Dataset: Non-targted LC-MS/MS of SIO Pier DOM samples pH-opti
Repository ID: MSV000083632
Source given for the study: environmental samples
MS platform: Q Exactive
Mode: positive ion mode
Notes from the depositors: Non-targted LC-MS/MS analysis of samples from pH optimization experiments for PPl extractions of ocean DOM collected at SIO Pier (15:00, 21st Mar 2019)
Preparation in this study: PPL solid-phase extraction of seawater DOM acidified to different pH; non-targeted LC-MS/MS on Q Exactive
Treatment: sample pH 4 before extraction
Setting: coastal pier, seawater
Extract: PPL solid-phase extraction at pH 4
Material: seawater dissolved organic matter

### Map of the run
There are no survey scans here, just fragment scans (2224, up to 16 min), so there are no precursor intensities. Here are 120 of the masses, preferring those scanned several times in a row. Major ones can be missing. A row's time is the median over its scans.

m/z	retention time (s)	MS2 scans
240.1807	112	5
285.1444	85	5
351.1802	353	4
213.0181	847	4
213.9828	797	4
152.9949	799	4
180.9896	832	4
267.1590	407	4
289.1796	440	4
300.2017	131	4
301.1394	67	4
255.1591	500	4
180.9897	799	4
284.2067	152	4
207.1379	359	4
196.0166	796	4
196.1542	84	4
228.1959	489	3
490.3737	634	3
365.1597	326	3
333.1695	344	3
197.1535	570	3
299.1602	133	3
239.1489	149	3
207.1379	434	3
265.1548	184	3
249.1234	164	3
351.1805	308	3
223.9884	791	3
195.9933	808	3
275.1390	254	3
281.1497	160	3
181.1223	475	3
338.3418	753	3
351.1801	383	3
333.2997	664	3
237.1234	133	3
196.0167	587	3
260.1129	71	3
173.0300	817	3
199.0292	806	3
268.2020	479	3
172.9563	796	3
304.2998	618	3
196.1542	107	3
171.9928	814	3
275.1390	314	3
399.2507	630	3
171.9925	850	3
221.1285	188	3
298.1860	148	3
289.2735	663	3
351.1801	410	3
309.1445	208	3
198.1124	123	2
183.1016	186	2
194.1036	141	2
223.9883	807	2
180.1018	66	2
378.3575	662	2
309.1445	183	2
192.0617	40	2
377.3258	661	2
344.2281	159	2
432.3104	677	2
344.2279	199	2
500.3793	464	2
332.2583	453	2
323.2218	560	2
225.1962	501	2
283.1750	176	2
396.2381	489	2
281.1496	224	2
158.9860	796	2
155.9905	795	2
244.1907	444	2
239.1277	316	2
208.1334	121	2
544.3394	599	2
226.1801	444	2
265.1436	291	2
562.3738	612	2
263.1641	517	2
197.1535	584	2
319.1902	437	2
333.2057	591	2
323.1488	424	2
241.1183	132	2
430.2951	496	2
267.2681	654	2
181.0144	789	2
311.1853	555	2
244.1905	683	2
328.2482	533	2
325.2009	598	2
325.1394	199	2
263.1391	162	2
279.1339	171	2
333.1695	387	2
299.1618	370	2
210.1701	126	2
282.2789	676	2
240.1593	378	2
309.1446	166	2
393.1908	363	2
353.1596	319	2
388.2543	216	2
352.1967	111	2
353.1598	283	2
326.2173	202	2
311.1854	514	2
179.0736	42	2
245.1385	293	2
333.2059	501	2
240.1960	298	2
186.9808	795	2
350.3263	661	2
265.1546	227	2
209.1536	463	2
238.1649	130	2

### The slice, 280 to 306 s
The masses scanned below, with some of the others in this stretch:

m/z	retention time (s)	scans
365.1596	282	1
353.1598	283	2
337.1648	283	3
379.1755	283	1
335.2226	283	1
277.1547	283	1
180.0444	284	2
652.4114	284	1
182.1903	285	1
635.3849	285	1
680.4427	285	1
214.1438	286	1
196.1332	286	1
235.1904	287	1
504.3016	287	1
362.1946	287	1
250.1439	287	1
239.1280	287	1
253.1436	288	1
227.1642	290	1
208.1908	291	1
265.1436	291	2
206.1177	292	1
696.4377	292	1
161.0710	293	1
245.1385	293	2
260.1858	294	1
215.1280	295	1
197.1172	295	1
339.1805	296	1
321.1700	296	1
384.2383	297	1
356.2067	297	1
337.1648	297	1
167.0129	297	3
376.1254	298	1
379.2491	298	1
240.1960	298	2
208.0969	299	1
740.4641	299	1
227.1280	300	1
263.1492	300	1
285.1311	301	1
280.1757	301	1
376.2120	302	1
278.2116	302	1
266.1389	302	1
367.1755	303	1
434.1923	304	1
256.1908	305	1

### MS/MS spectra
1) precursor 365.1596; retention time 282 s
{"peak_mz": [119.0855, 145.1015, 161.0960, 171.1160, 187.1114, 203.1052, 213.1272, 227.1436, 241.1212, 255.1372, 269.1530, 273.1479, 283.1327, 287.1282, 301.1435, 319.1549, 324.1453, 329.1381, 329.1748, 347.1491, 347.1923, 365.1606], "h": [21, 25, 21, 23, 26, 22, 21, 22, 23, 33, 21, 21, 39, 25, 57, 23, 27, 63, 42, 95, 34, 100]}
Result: Likely formula C19H24O7 ([M+H]+, ion C19H25O7+).
Annotated peaks:
- 119.0855 C9H11+
- 145.1015 C11H13+
- 161.0960 C11H13O+
- 171.1160 C13H15+
- 187.1114 C13H15O+
- 213.1272 C15H17O+
- 227.1436 C16H19O+
- 241.1212 C16H17O2+
- 255.1372 C17H19O2+
- 269.1530 C18H21O2+ (loss of CH4O5)
- 273.1479 C17H21O3+ (loss of C2H4O4)
- 283.1327 C18H19O3+
- 287.1282 C17H19O4+ (loss of C2H6O3)
- 301.1435 C18H21O4+ (loss of CH2O2 + H2O)
- 329.1381 C19H21O5+ (loss of 2 H2O)
- 347.1491 C19H23O6+ (loss of H2O)
- 365.1606 C19H25O7+ (precursor)

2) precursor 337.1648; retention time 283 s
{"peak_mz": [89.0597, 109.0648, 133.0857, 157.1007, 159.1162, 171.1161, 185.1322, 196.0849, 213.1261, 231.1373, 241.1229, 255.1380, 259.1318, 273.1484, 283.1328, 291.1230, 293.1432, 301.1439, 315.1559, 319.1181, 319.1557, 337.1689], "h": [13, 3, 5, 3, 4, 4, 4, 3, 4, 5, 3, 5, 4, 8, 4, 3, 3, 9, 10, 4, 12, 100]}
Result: Losses from the precursor: 2 H2O to 301.1439, C2H6O to 291.1230, 3 H2O to 283.1328, CH2O2 + H2O to 273.1484. By mass alone: 157.1007 C12H13+, 133.0857 C6H13O3+, 109.0648 C7H9O+, 89.0597 C4H9O2+. Often a marker: 133.0857 (polyethylene glycol unit), 89.0597 (polyethylene glycol unit); isomers are possible. No confident formula. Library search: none.

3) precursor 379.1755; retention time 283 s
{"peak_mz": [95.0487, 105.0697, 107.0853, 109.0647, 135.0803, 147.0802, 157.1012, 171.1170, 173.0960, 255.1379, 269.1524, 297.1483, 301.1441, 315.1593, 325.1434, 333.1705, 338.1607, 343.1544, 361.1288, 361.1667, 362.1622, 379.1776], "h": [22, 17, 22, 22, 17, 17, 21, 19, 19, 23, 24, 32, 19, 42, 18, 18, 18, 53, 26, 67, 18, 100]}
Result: Losses from the precursor: 2 H2O to 343.1544, CH2O2 to 333.1705, 3 H2O to 325.1434, CH2O2 + H2O to 315.1593. By mass alone: 171.1170 C13H15+, 157.1012 C12H13+, 135.0803 C9H11O+, 109.0647 C7H9O+, 107.0853 C8H11+, 105.0697 C8H9+, 95.0487 C6H7O+. No confident formula. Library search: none.

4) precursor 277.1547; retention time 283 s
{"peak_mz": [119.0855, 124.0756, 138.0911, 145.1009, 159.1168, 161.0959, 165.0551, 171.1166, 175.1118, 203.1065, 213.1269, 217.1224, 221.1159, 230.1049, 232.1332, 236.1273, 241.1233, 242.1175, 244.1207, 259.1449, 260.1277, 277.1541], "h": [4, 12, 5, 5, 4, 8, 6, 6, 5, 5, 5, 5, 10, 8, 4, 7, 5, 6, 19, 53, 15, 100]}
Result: The ion is C15H21N2O3+.
Annotated peaks:
- 119.0855 C9H11+
- 124.0756 C7H10NO+
- 138.0911 C8H12NO+
- 145.1009 C11H13+
- 159.1168 C12H15+
- 161.0959 C11H13O+
- 165.0551 C9H9O3+
- 171.1166 C13H15+
- 175.1118 C12H15O+
- 203.1065 C13H15O2+ (loss of C2H6N2O)
- 217.1224 C14H17O2+ (loss of CH4N2O)
- 230.1049 C13H14N2O2+•
- 232.1332 C14H18NO2+ (loss of CH3NO)
- 236.1273 C13H18NO3+ (loss of C2H3N)
- 242.1175 C15H16NO2+ (loss of H2O + NH3)
- 244.1207 C14H16N2O2+•
- 259.1449 C15H19N2O2+ (loss of H2O)
- 260.1277 C15H18NO3+ (loss of NH3)
- 277.1541 C15H21N2O3+ (precursor)

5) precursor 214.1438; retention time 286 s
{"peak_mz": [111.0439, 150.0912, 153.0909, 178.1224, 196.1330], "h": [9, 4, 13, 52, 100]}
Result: Likely formula C11H19NO3 ([M+H]+, ion C11H20NO3+).
Annotated peaks:
- 111.0439 C6H7O2+
- 153.0909 C9H13O2+ (loss of C2H7NO)
- 178.1224 C11H16NO+ (loss of 2 H2O)
- 196.1330 C11H18NO2+ (loss of H2O)

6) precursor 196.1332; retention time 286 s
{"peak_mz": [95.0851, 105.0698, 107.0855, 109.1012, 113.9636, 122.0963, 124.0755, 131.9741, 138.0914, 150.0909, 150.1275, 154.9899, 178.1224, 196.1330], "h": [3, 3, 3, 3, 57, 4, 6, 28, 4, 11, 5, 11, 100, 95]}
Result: The ion is C11H18NO2+.
Annotated peaks:
- 122.0963 C8H12N+ (loss of C3H6O2)
- 124.0755 C7H10NO+ (loss of C4H8O)
- 138.0914 C8H12NO+ (loss of C3H6O)
- 150.0909 C9H12NO+ (loss of C2H6O)
- 150.1275 C10H16N+ (loss of CH2O2)
- 178.1224 C11H16NO+ (loss of H2O)
- 196.1330 C11H18NO2+ (precursor)

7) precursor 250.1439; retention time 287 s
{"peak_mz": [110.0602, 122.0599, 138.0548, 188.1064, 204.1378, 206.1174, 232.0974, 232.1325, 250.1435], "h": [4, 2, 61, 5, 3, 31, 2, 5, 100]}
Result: The ion is C14H20NO3+.
Annotated peaks:
- 110.0602 C6H8NO+
- 138.0548 C7H8NO2+
- 188.1064 C12H14NO+ (loss of C2H6O2)
- 204.1378 C13H18NO+ (loss of CH2O2)
- 206.1174 C12H16NO2+ (loss of C2H4O)
- 232.1325 C14H18NO2+ (loss of H2O)
- 250.1435 C14H20NO3+ (precursor)

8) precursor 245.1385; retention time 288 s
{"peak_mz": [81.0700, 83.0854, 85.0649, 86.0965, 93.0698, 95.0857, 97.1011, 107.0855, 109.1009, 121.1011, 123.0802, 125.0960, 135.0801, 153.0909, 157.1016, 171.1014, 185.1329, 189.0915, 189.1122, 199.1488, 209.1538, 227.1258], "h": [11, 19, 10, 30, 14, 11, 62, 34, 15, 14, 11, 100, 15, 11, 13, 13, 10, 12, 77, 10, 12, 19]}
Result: Losses from the precursor: C6H10O5 to 83.0854. By mass alone: 171.1014 C9H15O3+, 153.0909 C9H13O2+, 125.0960 C8H13O+, 123.0802 C8H11O+, 121.1011 C9H13+, 109.1009 C8H13+, 107.0855 C8H11+, 97.1011 C7H13+, 95.0857 C7H11+, 93.0698 C7H9+, 86.0965 C5H12N+, 85.0649 C5H9O+, 83.0854 C6H11+, 81.0700 C6H9+. Often a marker: 86.0965 (leucine or isoleucine immonium); isomers are possible. No confident formula. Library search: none.

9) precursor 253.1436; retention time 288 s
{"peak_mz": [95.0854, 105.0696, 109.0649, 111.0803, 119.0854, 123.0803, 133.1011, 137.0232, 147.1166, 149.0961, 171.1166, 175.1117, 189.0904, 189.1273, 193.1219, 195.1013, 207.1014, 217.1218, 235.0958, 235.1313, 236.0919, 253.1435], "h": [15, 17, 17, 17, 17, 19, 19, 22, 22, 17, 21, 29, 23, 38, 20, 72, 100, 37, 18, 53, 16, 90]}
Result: Likely formula C14H20O4 ([M+H]+, ion C14H21O4+).
Annotated peaks:
- 95.0854 C7H11+
- 105.0696 C8H9+
- 109.0649 C7H9O+
- 111.0803 C7H11O+
- 119.0854 C9H11+
- 123.0803 C8H11O+
- 133.1011 C10H13+
- 137.0232 C7H5O3+
- 147.1166 C11H15+
- 149.0961 C10H13O+
- 171.1166 C13H15+
- 175.1117 C12H15O+ (loss of C2H6O3)
- 189.0904 C12H13O2+
- 189.1273 C13H17O+ (loss of CH2O2 + H2O)
- 193.1219 C12H17O2+ (loss of C2H4O2)
- 195.1013 C11H15O3+ (loss of C3H6O)
- 207.1014 C12H15O3+ (loss of C2H6O)
- 217.1218 C14H17O2+ (loss of 2 H2O)
- 253.1435 C14H21O4+ (precursor)

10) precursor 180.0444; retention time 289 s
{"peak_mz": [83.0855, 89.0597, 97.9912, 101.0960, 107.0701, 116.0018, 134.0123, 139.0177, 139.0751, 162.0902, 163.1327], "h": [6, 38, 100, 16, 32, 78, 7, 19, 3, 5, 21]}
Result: Probably not a sample metabolite as such: calcium adduct ion, CaC6H10N3O+.

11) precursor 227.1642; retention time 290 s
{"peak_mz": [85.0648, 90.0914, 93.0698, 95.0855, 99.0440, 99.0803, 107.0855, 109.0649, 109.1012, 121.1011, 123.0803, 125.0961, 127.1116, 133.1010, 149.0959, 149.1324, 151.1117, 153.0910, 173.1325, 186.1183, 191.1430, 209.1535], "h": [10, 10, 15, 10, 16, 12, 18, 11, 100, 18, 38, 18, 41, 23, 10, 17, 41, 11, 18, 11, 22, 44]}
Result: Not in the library, but it fragments like 7-methylidene-10-oxo-4-propan-2-ylundec-5-enoic acid (C=C(C=CC(CCC(=O)O)C(C)C)CCC(C)=O) offset by -26.0157 = -C2H2. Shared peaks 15, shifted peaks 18. That gives C13H22O3 ([M+H]+). The link is tentative.
Annotated peaks:
- 85.0648 C5H9O+
- 93.0698 C7H9+
- 95.0855 C7H11+
- 99.0440 C5H7O2+
- 107.0855 C8H11+
- 109.0649 C7H9O+
- 109.1012 C8H13+
- 121.1011 C9H13+
- 123.0803 C8H11O+
- 127.1116 C8H15O+
- 133.1010 C10H13+
- 149.0959 C10H13O+
- 149.1324 C11H17+ (loss of C2H6O3)
- 151.1117 C10H15O+ (loss of C3H8O2)
- 153.0910 C9H13O2+ (loss of C4H10O)
- 173.1325 C13H17+ (loss of 3 H2O)
- 191.1430 C13H19O+ (loss of 2 H2O)
- 209.1535 C13H21O2+ (loss of H2O)

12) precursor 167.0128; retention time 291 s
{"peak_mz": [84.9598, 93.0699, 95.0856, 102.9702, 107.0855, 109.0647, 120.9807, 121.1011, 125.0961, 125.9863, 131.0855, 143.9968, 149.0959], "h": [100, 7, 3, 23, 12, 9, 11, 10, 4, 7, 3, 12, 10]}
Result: Probably not a sample metabolite as such: calcium adduct ion, CaC5H7N2O2+.

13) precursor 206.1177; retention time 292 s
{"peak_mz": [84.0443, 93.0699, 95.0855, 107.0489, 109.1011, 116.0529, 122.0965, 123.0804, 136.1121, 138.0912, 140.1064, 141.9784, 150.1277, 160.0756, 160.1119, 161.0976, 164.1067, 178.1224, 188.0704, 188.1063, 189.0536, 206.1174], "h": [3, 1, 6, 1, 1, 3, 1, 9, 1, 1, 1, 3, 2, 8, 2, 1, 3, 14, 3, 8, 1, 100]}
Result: The ion is C12H16NO2+.
Annotated peaks:
- 84.0443 C4H6NO+
- 93.0699 C7H9+
- 95.0855 C7H11+
- 107.0489 C7H7O+ (loss of C5H9NO)
- 109.1011 C8H13+ (loss of C4H3NO2)
- 122.0965 C8H12N+ (loss of C4H4O2)
- 123.0804 C8H11O+ (loss of C4H5NO)
- 136.1121 C9H14N+ (loss of C3H2O2)
- 138.0912 C8H12NO+ (loss of C4H4O)
- 140.1064 C8H14NO+ (loss of C4H2O)
- 150.1277 C10H16N+ (loss of C2O2)
- 160.0756 C10H10NO+ (loss of C2H6O)
- 160.1119 C11H14N+ (loss of CH2O2)
- 164.1067 C10H14NO+ (loss of C2H2O)
- 178.1224 C11H16NO+ (loss of CO)
- 188.1063 C12H14NO+ (loss of H2O)
- 206.1174 C12H16NO2+ (precursor)

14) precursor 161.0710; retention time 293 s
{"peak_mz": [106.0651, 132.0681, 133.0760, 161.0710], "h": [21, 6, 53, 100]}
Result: Likely formula C9H8N2O ([M+H]+, ion C9H9N2O+).
Possible structures for C9H8N2O [M+H]+ (probability):
- N-(1H-indol-3-yl)formamide, O=CNc1c[nH]c2ccccc12 (0.20)
- 4-(1,3-oxazol-5-yl)aniline, Nc1ccc(-c2cnco2)cc1 (0.04)
- not listed (0.76)
Annotated peaks:
- 106.0651 C7H8N+ (loss of C2HNO)
- 132.0681 C8H8N2+•
- 133.0760 C8H9N2+ (loss of CO)
- 161.0710 C9H9N2O+ (precursor)

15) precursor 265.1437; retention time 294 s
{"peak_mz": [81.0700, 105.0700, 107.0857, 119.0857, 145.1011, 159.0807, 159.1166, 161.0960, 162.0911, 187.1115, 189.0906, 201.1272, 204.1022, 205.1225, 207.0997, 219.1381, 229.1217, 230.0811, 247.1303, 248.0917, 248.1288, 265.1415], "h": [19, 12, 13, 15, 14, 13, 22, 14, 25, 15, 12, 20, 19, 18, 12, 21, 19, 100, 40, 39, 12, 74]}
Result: Losses from the precursor: 2 H2O to 229.1217, CH2O2 to 219.1381, C2H4O2 to 205.1225, CH2O2 + H2O to 201.1272. By mass alone: 159.1166 C12H15+, 145.1011 C11H13+, 119.0857 C9H11+, 107.0857 C8H11+, 105.0700 C8H9+, 81.0700 C6H9+. No confident formula. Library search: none.

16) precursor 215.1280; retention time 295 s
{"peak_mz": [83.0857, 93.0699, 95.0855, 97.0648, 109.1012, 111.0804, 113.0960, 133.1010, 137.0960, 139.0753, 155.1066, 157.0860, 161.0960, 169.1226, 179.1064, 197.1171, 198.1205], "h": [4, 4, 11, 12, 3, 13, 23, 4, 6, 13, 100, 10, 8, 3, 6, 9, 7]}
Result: The ion is C11H19O4+.
Annotated peaks:
- 93.0699 C7H9+
- 95.0855 C7H11+
- 97.0648 C6H9O+
- 111.0804 C7H11O+
- 113.0960 C7H13O+
- 133.1010 C10H13+
- 137.0960 C9H13O+ (loss of C2H6O3)
- 139.0753 C8H11O2+ (loss of C3H8O2)
- 155.1066 C9H15O2+ (loss of C2H4O2)
- 157.0860 C8H13O3+ (loss of C3H6O)
- 161.0960 C11H13O+ (loss of 3 H2O)
- 179.1064 C11H15O2+ (loss of 2 H2O)
- 197.1171 C11H17O3+ (loss of H2O)

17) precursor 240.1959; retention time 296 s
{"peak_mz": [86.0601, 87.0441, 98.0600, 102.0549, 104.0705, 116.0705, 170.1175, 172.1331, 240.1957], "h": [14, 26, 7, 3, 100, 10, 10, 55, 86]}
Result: The ion is C14H26NO2+.
Annotated peaks:
- 86.0601 C4H8NO+
- 87.0441 C4H7O2+
- 98.0600 C5H8NO+
- 104.0705 C4H10NO2+
- 116.0705 C5H10NO2+
- 170.1175 C9H16NO2+ (loss of C5H10)
- 172.1331 C9H18NO2+ (loss of C5H8)
- 240.1957 C14H26NO2+ (precursor)

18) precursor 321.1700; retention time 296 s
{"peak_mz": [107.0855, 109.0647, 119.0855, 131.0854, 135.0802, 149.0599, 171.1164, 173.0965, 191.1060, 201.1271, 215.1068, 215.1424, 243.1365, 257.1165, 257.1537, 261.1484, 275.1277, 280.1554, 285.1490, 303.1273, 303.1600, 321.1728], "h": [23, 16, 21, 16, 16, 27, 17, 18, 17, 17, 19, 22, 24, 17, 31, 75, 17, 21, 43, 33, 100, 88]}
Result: Losses from the precursor: H2O to 303.1600, 2 H2O to 285.1490, C2H4O2 to 261.1484, CH2O2 + H2O to 257.1537. By mass alone: 171.1164 C13H15+, 135.0802 C9H11O+, 131.0854 C10H11+, 119.0855 C9H11+, 109.0647 C7H9O+, 107.0855 C8H11+. No confident formula. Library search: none.

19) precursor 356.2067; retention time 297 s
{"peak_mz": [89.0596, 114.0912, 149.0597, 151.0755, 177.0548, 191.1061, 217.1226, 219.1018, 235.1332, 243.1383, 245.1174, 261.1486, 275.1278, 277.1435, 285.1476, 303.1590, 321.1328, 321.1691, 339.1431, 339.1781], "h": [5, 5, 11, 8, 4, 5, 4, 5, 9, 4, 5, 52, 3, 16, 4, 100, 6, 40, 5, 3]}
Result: The ion is C18H30NO6+.
Annotated peaks:
- 89.0596 C4H9O2+
- 149.0597 C9H9O2+
- 151.0755 C9H11O2+
- 177.0548 C10H9O3+
- 191.1061 C12H15O2+
- 235.1332 C14H19O3+
- 245.1174 C15H17O3+
- 261.1486 C16H21O3+
- 277.1435 C16H21O4+
- 303.1590 C18H23O4+ (loss of 2 H2O + NH3)
- 321.1691 C18H25O5+ (loss of H2O + NH3)

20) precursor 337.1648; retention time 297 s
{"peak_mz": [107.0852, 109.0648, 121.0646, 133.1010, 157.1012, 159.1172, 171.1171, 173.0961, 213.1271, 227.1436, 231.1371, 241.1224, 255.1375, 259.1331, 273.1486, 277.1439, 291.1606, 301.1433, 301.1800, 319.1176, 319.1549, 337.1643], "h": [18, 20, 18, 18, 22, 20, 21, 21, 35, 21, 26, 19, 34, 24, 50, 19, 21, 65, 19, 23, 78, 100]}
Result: Likely formula C18H24O6 ([M+H]+, ion C18H25O6+).
Annotated peaks:
- 107.0852 C8H11+
- 109.0648 C7H9O+
- 121.0646 C8H9O+
- 133.1010 C10H13+
- 157.1012 C12H13+
- 159.1172 C12H15+
- 171.1171 C13H15+
- 173.0961 C12H13O+
- 213.1271 C15H17O+
- 227.1436 C16H19O+
- 231.1371 C15H19O2+
- 241.1224 C16H17O2+
- 255.1375 C17H19O2+
- 259.1331 C16H19O3+ (loss of C2H6O3)
- 273.1486 C17H21O3+ (loss of CH2O2 + H2O)
- 277.1439 C16H21O4+ (loss of C2H4O2)
- 301.1433 C18H21O4+ (loss of 2 H2O)
- 337.1643 C18H25O6+ (precursor)

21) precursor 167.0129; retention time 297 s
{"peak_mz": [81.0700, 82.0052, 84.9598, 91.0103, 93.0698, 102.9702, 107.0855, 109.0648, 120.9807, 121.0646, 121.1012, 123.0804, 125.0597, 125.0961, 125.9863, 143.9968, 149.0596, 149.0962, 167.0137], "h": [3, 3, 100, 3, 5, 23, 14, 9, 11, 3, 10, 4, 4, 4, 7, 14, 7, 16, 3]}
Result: Reads as inorganic or metal-containing ion. This scan alone may not settle the call.

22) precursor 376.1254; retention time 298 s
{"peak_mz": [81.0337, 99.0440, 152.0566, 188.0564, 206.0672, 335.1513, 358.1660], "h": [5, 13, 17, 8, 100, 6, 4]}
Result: By mass alone: 99.0440 C5H7O2+. No confident formula. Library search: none.

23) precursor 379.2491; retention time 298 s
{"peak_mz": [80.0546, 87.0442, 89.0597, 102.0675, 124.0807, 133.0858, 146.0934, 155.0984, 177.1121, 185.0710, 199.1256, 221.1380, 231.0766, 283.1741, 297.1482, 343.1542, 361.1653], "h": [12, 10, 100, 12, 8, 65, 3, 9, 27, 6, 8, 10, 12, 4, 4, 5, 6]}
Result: Ion formula probably C22H35O5+.
Annotated peaks:
- 87.0442 C4H7O2+

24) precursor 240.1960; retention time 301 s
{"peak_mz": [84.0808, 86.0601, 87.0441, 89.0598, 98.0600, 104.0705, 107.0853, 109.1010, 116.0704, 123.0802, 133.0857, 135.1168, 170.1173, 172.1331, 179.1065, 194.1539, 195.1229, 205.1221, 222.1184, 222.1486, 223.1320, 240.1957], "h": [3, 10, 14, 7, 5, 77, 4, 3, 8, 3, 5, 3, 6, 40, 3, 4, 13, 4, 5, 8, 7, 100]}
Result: Likely formula C14H25NO2 ([M+H]+, ion C14H26NO2+).
Possible structures for C14H25NO2 [M+H]+ (probability):
- CC(C)=CCN(CC=C(C)C)CCCC(=O)O (in silico) (0.11)
- not listed (0.89)
Annotated peaks:
- 86.0601 C4H8NO+
- 87.0441 C4H7O2+
- 98.0600 C5H8NO+
- 104.0705 C4H10NO2+
- 107.0853 C8H11+
- 109.1010 C8H13+
- 116.0704 C5H10NO2+
- 170.1173 C9H16NO2+ (loss of C5H10)
- 172.1331 C9H18NO2+ (loss of C5H8)
- 194.1539 C12H20NO+ (loss of C2H6O)
- 240.1957 C14H26NO2+ (precursor)

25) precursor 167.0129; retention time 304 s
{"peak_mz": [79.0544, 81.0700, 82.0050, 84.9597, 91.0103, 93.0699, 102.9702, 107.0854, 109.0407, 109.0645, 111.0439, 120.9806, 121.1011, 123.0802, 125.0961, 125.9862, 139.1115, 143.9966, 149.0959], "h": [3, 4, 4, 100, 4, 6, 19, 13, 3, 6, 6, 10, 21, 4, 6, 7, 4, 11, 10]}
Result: Reads as inorganic or metal-containing ion. This scan alone may not settle the call.

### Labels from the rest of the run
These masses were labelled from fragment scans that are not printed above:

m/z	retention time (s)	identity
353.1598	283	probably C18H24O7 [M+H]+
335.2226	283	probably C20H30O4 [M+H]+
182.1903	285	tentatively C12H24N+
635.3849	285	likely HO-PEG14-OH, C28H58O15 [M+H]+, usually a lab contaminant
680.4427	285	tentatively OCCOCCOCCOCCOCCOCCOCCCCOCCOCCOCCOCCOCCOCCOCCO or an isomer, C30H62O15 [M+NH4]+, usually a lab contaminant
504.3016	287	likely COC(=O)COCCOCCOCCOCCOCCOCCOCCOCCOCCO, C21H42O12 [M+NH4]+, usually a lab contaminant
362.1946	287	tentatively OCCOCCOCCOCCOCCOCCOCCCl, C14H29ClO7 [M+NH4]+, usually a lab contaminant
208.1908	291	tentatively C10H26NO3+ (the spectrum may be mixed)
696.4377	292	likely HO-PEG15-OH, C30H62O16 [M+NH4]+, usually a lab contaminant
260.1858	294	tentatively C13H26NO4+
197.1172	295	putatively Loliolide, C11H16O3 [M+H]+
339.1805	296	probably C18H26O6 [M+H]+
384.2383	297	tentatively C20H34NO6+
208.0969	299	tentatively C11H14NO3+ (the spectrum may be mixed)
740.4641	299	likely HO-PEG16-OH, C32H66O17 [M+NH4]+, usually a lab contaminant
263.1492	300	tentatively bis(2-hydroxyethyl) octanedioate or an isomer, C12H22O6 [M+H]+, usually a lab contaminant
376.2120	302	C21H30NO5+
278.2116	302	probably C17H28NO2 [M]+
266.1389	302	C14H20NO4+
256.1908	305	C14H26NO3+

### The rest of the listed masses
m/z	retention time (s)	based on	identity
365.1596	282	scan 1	probably C19H24O7 [M+H]+
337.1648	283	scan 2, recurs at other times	unassigned (perhaps background, or a peak's tail)
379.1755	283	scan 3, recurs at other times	unassigned (perhaps background, or a peak's tail)
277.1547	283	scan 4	C15H21N2O3+
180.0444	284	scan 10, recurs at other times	probably a calcium adduct ion (perhaps background, or a peak's tail)
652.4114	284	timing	probably [M+NH4]+ of the molecule that gives 635.3849 (likely HO-PEG14-OH), usually a lab contaminant
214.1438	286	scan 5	probably C11H19NO3 [M+H]+
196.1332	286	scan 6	C11H18NO2+
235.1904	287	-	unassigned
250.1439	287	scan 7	C14H20NO3+
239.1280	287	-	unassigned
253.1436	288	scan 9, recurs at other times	probably C14H20O4 [M+H]+ (perhaps background, or a peak's tail)
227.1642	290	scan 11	probably C13H22O3 [M+H]+
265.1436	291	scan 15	unassigned
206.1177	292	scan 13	C12H16NO2+
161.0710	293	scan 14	probably C9H8N2O [M+H]+
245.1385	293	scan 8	unassigned
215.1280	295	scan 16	C11H19O4+
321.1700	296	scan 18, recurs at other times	unassigned (perhaps background, or a peak's tail)
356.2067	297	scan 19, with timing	probably [M+NH4]+ of the molecule that gives 339.1805 (C18H26O6)
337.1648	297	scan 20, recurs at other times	probably C18H24O6 [M+H]+ (perhaps background, or a peak's tail)
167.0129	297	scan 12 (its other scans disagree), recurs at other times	probably a calcium adduct ion (perhaps background, or a peak's tail)
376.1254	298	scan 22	unassigned
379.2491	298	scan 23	tentatively C22H35O5+
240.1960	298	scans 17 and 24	probably C14H25NO2 [M+H]+
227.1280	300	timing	probably [M+H-2H2O]+ of the molecule that gives 263.1492 (tentatively bis(2-hydroxyethyl) octanedioate or an isomer), usually a lab contaminant
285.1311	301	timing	probably [M+Na]+ of the molecule that gives 263.1492 (tentatively bis(2-hydroxyethyl) octanedioate or an isomer), usually a lab contaminant
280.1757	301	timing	probably [M+NH4]+ of the molecule that gives 263.1492 (tentatively bis(2-hydroxyethyl) octanedioate or an isomer), usually a lab contaminant
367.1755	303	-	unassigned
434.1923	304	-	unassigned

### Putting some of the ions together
- At 285 s, 2 masses probably come from one molecule, likely HO-PEG14-OH (C28H58O15), usually a lab contaminant: 635.3849 [M+H]+ and 652.4114 [M+NH4]+.
- At 296 s, 2 masses probably come from one molecule, C18H26O6: 339.1805 [M+H]+ and 356.2067 [M+NH4]+.
- At 300 s, 4 masses probably come from one molecule, tentatively bis(2-hydroxyethyl) octanedioate or an isomer (C12H22O6), usually a lab contaminant: 263.1492 [M+H]+, 285.1311 [M+Na]+, 280.1757 [M+NH4]+ and 227.1280 [M+H-2H2O]+.